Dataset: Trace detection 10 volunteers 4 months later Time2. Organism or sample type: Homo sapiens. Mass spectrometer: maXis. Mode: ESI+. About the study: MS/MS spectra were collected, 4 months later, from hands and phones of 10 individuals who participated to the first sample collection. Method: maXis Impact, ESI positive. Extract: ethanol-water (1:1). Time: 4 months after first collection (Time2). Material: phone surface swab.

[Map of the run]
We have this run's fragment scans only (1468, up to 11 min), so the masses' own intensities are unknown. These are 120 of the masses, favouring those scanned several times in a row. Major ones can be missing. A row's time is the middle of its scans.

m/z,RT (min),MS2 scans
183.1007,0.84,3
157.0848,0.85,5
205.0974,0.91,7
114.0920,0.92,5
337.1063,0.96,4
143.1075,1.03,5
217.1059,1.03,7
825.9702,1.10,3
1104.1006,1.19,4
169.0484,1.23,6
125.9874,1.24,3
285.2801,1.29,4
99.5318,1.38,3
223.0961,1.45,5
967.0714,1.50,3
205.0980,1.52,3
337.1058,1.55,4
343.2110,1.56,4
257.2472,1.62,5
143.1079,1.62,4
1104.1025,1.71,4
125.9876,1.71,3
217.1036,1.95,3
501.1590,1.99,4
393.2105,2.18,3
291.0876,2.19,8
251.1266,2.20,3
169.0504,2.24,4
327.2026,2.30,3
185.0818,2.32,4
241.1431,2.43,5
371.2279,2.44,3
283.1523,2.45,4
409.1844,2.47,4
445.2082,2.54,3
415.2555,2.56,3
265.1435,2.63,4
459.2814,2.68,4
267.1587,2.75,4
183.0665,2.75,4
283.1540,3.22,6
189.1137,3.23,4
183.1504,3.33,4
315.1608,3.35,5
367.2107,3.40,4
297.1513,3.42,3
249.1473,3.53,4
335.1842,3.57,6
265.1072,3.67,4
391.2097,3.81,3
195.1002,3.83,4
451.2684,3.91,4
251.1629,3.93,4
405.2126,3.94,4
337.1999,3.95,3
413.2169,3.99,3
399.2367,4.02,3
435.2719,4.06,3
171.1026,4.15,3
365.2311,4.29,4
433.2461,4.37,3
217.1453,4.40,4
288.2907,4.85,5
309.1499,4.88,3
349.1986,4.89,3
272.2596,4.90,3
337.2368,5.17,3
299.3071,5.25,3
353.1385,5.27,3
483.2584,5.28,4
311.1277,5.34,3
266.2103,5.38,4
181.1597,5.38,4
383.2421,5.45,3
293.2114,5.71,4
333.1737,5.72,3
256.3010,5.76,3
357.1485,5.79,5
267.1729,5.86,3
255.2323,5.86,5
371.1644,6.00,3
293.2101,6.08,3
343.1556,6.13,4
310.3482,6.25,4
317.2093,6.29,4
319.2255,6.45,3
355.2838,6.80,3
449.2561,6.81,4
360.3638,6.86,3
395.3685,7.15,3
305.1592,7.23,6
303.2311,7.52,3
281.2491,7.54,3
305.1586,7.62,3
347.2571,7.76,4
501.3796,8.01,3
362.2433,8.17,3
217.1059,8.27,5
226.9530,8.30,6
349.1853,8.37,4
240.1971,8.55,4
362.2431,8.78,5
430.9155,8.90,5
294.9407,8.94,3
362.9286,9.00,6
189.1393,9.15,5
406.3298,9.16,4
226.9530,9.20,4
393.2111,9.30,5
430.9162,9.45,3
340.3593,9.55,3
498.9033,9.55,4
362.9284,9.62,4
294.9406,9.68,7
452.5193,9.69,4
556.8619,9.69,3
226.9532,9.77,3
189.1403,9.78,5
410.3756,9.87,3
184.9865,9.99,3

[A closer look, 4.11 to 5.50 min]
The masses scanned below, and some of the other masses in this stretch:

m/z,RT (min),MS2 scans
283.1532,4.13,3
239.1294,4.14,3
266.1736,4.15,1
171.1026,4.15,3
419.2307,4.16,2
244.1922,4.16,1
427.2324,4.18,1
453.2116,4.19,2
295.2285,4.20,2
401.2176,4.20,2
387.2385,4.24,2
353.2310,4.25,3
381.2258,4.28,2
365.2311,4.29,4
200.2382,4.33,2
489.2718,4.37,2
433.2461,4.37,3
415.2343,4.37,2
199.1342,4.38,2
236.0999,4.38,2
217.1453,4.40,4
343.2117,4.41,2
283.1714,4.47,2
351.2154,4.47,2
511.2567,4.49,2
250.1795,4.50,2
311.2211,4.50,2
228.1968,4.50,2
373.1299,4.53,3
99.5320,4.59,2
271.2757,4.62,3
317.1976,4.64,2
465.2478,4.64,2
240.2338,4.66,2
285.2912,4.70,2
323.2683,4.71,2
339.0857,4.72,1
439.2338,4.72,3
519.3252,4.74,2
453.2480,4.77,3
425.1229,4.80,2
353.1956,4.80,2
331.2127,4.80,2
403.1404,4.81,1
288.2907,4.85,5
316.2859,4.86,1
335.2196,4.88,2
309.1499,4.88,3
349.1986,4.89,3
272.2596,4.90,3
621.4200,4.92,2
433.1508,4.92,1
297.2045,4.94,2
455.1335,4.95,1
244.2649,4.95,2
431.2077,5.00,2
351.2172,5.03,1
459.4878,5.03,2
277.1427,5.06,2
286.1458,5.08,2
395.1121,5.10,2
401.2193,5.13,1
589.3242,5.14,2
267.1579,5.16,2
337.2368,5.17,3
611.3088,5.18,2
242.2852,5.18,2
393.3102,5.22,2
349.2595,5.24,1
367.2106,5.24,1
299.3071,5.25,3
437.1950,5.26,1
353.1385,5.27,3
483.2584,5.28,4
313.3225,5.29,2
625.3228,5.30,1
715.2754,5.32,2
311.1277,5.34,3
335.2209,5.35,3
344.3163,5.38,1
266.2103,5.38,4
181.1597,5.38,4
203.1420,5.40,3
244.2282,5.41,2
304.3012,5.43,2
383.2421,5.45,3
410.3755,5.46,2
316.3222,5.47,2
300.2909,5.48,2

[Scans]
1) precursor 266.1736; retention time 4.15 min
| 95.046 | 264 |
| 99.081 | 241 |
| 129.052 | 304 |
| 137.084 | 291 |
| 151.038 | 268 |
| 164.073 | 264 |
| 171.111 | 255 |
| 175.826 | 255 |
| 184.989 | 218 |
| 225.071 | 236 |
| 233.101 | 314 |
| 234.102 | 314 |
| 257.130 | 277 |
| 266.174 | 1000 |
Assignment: Best ion formula, uncertain: C13H25NNaO3+. Another ion of the same compound would help confirm this.

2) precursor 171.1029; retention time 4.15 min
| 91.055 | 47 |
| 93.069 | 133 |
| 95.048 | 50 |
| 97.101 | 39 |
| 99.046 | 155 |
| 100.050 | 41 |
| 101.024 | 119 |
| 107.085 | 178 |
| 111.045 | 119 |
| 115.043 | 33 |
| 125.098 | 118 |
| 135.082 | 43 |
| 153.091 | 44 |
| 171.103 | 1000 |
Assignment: Precursor loses 2 H2O to 135.082, CH2O2 to 125.098. Ion C9H15O3+, likely [M+H]+ of C9H14O3; structure open. Estimated probability 0.83.
Structure candidates for C9H14O3 [M+H]+, most likely first: 4-methoxy-2-propyl-2,3-dihydropyran-6-one, CCCC1CC(OC)=CC(=O)O1, p=10%; something else, p=90%

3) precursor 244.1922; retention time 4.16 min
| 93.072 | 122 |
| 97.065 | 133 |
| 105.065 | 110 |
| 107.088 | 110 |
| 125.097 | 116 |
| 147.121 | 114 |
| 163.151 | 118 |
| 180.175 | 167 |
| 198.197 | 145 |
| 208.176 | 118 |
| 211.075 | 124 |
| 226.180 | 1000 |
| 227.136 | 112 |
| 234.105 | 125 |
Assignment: [M+H]+ of C13H25NO3; a weak lead is N-Undecanoylglycine, CCCCCCCCCCC(=O)NCC(=O)O or something close to it. Estimated probability 0.57.
Structure candidates for C13H25NO3 [M+H]+, most likely first: N-Undecanoylglycine, CCCCCCCCCCC(=O)NCC(=O)O, p=43%; something else, p=57%

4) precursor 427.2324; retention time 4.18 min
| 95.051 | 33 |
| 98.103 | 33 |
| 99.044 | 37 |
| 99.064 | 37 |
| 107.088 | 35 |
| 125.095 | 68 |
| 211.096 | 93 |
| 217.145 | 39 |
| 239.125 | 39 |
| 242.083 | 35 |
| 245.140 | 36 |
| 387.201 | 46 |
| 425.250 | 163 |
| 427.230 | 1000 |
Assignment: Best ion formula, uncertain: C20H36NaO8+. Another ion of the same compound would help confirm this.

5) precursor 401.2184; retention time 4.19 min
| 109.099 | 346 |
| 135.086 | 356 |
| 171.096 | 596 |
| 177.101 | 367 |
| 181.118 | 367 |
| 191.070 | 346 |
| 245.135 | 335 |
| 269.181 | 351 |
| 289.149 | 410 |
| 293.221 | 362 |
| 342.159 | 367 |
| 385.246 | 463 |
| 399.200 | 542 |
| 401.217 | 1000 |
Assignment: Precursor loses C5H8O4 to 269.181. Best ion formula, uncertain: C20H33O8+. Another ion of the same compound would help confirm this. Some main peaks are unassigned, so the spectrum may be mixed.

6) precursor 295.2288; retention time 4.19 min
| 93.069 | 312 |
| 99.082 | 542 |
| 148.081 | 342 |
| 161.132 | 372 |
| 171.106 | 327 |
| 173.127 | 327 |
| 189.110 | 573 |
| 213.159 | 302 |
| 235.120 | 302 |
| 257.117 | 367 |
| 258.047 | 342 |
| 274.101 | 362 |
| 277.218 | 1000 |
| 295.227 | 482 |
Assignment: Precursor loses H2O to 277.218. Best ion formula, uncertain: C18H31O3+. Some main peaks are unassigned, so the spectrum may be mixed.

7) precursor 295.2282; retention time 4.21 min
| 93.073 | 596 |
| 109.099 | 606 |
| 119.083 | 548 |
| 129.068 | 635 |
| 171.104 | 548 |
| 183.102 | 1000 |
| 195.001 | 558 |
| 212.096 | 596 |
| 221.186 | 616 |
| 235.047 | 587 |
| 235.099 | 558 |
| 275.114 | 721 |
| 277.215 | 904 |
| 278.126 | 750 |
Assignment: Best ion formula, uncertain: C18H31O3+. Some main peaks are unassigned, so the spectrum may be mixed.

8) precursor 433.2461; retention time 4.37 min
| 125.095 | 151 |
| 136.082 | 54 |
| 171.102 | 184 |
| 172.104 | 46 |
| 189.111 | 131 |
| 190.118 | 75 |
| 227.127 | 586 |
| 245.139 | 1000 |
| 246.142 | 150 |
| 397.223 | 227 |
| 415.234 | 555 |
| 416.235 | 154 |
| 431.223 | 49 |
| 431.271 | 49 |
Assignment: Best ion formula, uncertain: C21H37O9+.

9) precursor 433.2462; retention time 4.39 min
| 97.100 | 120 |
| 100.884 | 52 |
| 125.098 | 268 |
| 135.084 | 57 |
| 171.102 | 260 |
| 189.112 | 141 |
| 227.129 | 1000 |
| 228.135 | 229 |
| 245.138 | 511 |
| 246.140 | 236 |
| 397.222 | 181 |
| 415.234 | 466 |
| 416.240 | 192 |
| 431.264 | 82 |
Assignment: Best ion formula, uncertain: C21H37O9+.

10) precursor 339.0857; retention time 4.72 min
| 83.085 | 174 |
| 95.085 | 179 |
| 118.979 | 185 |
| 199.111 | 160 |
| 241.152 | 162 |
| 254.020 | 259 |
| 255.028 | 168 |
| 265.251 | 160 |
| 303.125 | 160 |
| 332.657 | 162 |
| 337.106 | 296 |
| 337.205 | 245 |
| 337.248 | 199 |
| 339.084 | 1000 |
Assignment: Best ion formula, uncertain: C17H16NaO6+. A better scan would help confirm this. Some main peaks are unassigned, so the spectrum may be mixed.

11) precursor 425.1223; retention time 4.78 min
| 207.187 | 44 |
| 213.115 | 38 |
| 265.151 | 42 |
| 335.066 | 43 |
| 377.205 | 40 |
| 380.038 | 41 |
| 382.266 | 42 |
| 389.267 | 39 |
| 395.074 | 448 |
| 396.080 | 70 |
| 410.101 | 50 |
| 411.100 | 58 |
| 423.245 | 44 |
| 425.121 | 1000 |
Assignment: Best ion formula, uncertain: C21H22NaO8+. Estimated probability 0.88.

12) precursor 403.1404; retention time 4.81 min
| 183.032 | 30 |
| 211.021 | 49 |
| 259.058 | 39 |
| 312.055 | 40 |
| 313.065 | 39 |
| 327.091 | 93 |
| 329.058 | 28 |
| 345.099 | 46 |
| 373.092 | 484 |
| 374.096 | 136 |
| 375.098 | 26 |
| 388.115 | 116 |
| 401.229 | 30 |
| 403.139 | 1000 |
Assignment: [M+H]+ of C21H22O8; a weak lead is Nobiletin, COc1ccc(-c2cc(=O)c3c(OC)c(OC)c(OC)c(OC)c3o2)cc1OC or something close to it. Estimated probability 0.52.
Structure candidates for C21H22O8 [M+H]+, most likely first: Nobiletin, COc1ccc(-c2cc(=O)c3c(OC)c(OC)c(OC)c(OC)c3o2)cc1OC, p=24%; COc1ccc(OC)c(-c2cc(=O)c3c(OC)c(OC)c(OC)c(OC)c3o2)c1, p=8%; 2-(2,4-dimethoxyphenyl)-5,6,7,8-tetramethoxychromen-4-one, COc1ccc(-c2cc(=O)c3c(OC)c(OC)c(OC)c(OC)c3o2)c(OC)c1, p=3%; something else, p=65%

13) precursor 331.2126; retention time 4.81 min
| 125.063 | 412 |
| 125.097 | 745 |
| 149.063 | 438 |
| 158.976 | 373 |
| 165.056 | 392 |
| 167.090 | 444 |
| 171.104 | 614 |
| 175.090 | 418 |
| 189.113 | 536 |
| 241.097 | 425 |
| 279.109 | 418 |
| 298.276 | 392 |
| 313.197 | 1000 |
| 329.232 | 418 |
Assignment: Best ion formula, uncertain: C17H31O6+. A better scan would help confirm this. Some main peaks are unassigned, so the spectrum may be mixed.

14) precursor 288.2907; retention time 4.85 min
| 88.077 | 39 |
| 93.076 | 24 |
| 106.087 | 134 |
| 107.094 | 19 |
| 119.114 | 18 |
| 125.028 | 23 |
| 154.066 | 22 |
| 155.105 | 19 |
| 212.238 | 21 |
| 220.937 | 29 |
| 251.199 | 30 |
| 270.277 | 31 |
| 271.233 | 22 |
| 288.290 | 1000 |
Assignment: Best ion formula, uncertain: C17H38NO2+.

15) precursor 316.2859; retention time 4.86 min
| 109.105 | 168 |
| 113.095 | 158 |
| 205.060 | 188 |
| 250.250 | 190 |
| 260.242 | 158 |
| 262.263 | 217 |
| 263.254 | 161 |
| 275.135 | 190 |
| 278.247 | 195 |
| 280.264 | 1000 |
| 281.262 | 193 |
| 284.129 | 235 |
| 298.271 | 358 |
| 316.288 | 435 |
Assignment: Precursor loses 2 H2O to 280.264. Best ion formula, uncertain: C18H38NO3+. Some main peaks are unassigned, so the spectrum may be mixed.

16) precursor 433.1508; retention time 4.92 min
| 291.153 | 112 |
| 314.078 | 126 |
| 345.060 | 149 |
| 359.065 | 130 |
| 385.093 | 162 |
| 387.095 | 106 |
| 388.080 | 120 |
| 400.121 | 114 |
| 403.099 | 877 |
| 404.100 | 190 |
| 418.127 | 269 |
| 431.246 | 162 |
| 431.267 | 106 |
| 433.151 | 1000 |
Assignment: Best ion formula, uncertain: C22H25O9+. A better scan would help confirm this. Estimated probability 0.64.

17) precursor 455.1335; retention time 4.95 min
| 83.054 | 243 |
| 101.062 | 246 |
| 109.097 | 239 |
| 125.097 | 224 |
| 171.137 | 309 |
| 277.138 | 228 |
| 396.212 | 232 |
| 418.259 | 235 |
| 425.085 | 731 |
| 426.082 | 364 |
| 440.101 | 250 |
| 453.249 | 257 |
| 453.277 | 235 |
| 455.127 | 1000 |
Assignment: Best ion formula, uncertain: C22H24NaO9+. Another ion of the same compound would help confirm this. Some main peaks are unassigned, so the spectrum may be mixed.

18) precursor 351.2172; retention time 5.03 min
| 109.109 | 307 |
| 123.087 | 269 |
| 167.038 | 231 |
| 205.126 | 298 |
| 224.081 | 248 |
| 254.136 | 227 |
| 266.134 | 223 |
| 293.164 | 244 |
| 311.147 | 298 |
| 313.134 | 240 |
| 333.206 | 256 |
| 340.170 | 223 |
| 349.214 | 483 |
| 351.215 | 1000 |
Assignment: Precursor loses H2O to 333.206. Best ion formula, uncertain: C20H31O5+. Some main peaks are unassigned, so the spectrum may be mixed.

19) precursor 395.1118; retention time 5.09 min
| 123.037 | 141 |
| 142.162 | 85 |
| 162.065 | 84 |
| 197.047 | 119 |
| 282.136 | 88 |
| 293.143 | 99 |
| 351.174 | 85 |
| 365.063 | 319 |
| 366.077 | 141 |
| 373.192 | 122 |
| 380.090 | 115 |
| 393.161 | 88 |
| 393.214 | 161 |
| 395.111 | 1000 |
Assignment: Best ion formula, uncertain: C20H20NaO7+. A better scan would help confirm this.

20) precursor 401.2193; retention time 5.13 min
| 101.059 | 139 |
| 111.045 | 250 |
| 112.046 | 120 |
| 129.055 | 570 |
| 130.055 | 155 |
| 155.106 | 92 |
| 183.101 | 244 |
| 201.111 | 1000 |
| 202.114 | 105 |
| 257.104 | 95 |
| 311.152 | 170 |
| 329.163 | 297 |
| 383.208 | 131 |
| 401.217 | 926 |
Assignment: Precursor loses H2O to 383.208. Best ion formula, uncertain: C20H33O8+. Estimated probability 0.65.

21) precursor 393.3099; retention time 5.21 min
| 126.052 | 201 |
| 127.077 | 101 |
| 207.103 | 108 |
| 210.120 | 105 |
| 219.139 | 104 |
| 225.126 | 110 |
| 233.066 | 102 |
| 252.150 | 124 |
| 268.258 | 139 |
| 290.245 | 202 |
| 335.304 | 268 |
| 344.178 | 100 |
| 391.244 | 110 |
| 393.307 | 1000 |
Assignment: Best ion formula, uncertain: C21H42N2NaO3+. Another ion of the same compound would help confirm this.

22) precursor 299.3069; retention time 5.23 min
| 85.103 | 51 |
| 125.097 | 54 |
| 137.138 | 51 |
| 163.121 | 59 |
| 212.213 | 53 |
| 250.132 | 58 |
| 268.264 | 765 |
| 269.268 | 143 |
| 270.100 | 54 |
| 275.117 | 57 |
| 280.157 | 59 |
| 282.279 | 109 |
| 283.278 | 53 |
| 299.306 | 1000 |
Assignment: Precursor loses NH3 to 282.279, CH5N to 268.264. Best ion formula, uncertain: C18H39N2O+. A better scan would help confirm this. Estimated probability 0.69.

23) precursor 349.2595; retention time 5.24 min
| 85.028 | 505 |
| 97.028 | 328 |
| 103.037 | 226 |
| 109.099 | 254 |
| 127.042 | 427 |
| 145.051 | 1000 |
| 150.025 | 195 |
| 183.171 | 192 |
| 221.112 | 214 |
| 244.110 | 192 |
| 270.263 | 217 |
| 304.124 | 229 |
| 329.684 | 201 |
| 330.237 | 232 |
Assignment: Best ion formula, uncertain: C18H37O6+. Some main peaks are unassigned, so the spectrum may be mixed.

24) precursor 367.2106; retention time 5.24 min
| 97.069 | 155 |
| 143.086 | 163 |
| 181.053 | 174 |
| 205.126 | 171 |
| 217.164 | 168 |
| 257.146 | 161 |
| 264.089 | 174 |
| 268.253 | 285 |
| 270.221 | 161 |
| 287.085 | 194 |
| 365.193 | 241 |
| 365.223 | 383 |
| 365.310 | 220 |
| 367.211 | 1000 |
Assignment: Best ion formula, uncertain: C18H32NaO6+. Another ion of the same compound would help confirm this. Some main peaks are unassigned, so the spectrum may be mixed.

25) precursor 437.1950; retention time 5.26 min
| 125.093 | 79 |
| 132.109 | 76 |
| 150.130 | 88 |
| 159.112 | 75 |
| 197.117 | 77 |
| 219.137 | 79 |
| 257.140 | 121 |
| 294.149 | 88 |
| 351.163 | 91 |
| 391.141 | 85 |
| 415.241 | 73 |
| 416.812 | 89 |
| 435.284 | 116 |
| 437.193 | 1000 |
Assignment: Best ion formula, uncertain: C24H30NaO6+. Another ion of the same compound would help confirm this.

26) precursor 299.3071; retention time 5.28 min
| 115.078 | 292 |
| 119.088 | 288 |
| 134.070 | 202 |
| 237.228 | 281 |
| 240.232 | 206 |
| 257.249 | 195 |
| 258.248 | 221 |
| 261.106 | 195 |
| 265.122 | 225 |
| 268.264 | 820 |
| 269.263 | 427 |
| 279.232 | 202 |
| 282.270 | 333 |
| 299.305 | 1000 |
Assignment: Precursor loses CH5N to 268.264. Best ion formula, uncertain: C18H39N2O+. A better scan would help confirm this. Some main peaks are unassigned, so the spectrum may be mixed.

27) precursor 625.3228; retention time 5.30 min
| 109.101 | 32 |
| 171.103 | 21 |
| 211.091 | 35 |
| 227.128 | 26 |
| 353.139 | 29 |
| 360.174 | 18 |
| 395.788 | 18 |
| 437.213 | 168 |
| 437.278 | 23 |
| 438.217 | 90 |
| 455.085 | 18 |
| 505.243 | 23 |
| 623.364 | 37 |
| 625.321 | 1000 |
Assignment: Best ion formula, uncertain: C30H50NaO12+.

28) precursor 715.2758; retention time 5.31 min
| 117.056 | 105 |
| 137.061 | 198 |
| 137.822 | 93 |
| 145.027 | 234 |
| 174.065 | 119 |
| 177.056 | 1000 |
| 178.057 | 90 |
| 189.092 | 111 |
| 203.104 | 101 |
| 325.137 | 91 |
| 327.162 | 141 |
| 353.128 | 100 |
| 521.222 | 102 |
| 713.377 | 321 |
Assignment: Best ion formula, uncertain: C40H43O12+. Estimated probability 0.57.
Structure candidates for C40H42O12 [M+H]+, most likely first: COc1cc(C=CC(=O)OCC(Cc2ccc(O)c(OC)c2)C(COC(=O)C=Cc2ccc(O)c(OC)c2)Cc2ccc(O)c(OC)c2)ccc1O, p=38%; COc1ccc(C=CC(=O)OCC(Cc2ccc(O)c(OC)c2)C(COC(=O)C=Cc2ccc(O)c(OC)c2)Cc2ccc(O)c(OC)c2)cc1O, p=11%; something else, p=51%

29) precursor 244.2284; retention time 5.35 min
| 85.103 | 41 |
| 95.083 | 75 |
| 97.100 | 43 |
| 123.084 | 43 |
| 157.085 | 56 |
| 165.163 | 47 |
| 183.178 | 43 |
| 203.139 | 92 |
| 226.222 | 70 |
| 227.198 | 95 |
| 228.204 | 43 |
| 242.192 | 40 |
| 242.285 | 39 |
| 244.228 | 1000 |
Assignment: Best ion formula, uncertain: C14H30NO2+.

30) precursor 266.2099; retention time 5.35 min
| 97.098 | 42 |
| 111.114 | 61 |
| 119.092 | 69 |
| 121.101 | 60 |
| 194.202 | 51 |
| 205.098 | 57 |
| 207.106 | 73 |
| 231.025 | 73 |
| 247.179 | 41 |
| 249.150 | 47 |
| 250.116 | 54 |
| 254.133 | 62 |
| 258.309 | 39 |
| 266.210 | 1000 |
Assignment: Best ion formula, uncertain: C14H29NNaO2+. Another ion of the same compound would help confirm this.

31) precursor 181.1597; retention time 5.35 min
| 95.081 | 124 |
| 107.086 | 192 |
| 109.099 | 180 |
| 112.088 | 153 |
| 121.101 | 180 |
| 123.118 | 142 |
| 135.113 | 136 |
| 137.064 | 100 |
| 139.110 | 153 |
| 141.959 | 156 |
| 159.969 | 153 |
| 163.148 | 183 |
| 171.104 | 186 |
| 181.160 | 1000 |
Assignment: Best ion formula, uncertain: C12H21O+.

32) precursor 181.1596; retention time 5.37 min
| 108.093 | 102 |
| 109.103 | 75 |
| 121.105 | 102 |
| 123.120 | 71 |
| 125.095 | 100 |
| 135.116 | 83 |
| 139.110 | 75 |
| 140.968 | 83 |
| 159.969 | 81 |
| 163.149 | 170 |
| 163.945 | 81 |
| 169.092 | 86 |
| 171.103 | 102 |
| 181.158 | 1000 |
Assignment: Precursor loses H2O to 163.149. Best ion formula, uncertain: C12H21O+.

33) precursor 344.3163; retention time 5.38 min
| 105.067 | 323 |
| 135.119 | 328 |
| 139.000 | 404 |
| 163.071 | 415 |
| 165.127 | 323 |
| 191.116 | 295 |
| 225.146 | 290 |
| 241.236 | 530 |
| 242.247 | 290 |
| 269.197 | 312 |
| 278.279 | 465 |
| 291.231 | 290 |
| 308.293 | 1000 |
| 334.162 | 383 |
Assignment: Best ion formula, uncertain: C20H42NO3+. Some main peaks are unassigned, so the spectrum may be mixed.

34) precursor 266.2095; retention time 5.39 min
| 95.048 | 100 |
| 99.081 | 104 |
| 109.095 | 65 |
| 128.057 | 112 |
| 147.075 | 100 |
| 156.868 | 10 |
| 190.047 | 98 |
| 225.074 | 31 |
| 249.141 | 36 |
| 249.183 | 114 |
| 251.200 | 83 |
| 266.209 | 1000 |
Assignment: Precursor loses NH3 to 249.183. Best ion formula, uncertain: C14H29NNaO2+. Another ion of the same compound would help confirm this.

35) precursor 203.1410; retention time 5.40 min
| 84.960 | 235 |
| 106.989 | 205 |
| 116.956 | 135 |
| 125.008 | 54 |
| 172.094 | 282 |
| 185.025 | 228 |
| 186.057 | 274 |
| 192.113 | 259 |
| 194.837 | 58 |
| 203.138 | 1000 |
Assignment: Best ion formula, uncertain: C12H20NaO+. Another ion of the same compound would help confirm this. Some main peaks are unassigned, so the spectrum may be mixed.

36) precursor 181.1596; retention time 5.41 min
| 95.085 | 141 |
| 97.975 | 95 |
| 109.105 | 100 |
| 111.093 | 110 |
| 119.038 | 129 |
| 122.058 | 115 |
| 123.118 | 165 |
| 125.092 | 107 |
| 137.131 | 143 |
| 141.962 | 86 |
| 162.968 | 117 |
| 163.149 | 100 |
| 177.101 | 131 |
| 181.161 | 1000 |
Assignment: Precursor loses H2O to 163.149. Best ion formula, uncertain: C12H21O+.

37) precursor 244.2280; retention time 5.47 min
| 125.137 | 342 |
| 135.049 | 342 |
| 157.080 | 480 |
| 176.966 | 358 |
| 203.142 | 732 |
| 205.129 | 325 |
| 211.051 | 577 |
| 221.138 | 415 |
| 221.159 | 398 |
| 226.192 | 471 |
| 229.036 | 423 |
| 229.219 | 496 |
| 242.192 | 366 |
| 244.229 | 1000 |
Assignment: Best ion formula, uncertain: C14H30NO2+. A better scan would help confirm this. Some main peaks are unassigned, so the spectrum may be mixed.

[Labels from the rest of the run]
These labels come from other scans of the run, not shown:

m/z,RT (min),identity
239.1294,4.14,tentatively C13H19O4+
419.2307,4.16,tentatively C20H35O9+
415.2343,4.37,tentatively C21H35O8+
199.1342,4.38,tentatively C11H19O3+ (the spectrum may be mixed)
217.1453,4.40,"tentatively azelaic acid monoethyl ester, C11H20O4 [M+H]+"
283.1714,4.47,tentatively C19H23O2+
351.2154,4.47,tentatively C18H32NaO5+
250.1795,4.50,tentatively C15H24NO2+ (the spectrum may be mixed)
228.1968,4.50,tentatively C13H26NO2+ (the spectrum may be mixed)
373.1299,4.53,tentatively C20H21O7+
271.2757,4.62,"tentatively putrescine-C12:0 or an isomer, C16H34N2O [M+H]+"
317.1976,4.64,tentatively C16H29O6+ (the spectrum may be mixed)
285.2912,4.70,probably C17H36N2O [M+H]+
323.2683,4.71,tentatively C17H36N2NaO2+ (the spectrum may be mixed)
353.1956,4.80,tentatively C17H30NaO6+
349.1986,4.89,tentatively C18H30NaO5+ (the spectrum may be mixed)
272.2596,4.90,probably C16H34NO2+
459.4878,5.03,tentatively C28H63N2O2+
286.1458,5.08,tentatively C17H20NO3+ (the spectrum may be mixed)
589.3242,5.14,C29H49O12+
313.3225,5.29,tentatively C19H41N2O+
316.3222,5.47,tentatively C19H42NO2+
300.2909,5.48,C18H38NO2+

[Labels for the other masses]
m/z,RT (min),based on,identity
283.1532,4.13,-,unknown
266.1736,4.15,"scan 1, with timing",probably [M+Na]+ of the molecule that gives 244.1922 (tentatively N-Undecanoylglycine or an isomer)
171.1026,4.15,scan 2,probably C9H14O3 [M+H]+
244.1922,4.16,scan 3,"tentatively N-Undecanoylglycine or an isomer, C13H25NO3 [M+H]+"
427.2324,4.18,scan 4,tentatively C20H36NaO8+
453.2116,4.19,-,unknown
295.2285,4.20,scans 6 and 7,tentatively C18H31O3+ (the spectrum may be mixed)
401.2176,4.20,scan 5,tentatively C20H33O8+ (the spectrum may be mixed)
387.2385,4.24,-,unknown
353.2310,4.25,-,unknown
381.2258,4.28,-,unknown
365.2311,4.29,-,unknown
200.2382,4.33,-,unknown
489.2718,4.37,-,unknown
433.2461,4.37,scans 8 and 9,tentatively C21H37O9+
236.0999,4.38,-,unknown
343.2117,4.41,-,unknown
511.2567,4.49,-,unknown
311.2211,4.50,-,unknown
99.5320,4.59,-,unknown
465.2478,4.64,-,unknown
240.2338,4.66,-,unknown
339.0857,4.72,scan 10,tentatively C17H16NaO6+ (the spectrum may be mixed)
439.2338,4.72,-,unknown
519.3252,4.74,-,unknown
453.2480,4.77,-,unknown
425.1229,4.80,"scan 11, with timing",probably [M+Na]+ of the molecule that gives 403.1404 (tentatively Nobiletin or an isomer)
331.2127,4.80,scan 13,tentatively C17H31O6+ (the spectrum may be mixed)
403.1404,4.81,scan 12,"tentatively Nobiletin or an isomer, C21H22O8 [M+H]+"
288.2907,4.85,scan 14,tentatively C17H38NO2+
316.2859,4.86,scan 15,tentatively C18H38NO3+ (the spectrum may be mixed)
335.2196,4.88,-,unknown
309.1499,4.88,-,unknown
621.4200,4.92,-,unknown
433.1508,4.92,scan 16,tentatively C22H25O9+
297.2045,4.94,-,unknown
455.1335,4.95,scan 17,tentatively C22H24NaO9+ (the spectrum may be mixed)
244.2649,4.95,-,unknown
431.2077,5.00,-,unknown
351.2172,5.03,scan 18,tentatively C20H31O5+ (the spectrum may be mixed)
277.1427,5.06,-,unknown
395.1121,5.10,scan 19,tentatively C20H20NaO7+
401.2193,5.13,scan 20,tentatively C20H33O8+
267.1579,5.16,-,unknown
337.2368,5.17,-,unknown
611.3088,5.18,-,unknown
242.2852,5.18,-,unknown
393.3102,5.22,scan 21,tentatively C21H42N2NaO3+
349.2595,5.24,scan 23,tentatively C18H37O6+ (the spectrum may be mixed)
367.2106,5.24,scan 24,tentatively C18H32NaO6+ (the spectrum may be mixed)
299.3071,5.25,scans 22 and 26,tentatively C18H39N2O+
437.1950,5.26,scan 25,tentatively C24H30NaO6+
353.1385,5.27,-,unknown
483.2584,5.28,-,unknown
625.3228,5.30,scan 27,tentatively C30H50NaO12+
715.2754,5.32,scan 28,tentatively C40H43O12+
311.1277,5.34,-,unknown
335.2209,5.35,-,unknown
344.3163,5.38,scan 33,tentatively C20H42NO3+ (the spectrum may be mixed)
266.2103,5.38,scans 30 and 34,tentatively C14H29NNaO2+
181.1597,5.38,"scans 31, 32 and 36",tentatively C12H21O+
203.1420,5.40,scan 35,tentatively C12H20NaO+ (the spectrum may be mixed)
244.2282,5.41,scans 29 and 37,tentatively C14H30NO2+
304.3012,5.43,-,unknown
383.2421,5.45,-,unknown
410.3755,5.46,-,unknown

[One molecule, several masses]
- At 4.16 min, 2 masses probably come from one molecule, tentatively N-Undecanoylglycine or an isomer (C13H25NO3): 244.1922 [M+H]+ and 266.1736 [M+Na]+.
- At 4.81 min, 2 masses probably come from one molecule, tentatively Nobiletin or an isomer (C21H22O8): 403.1404 [M+H]+ and 425.1229 [M+Na]+.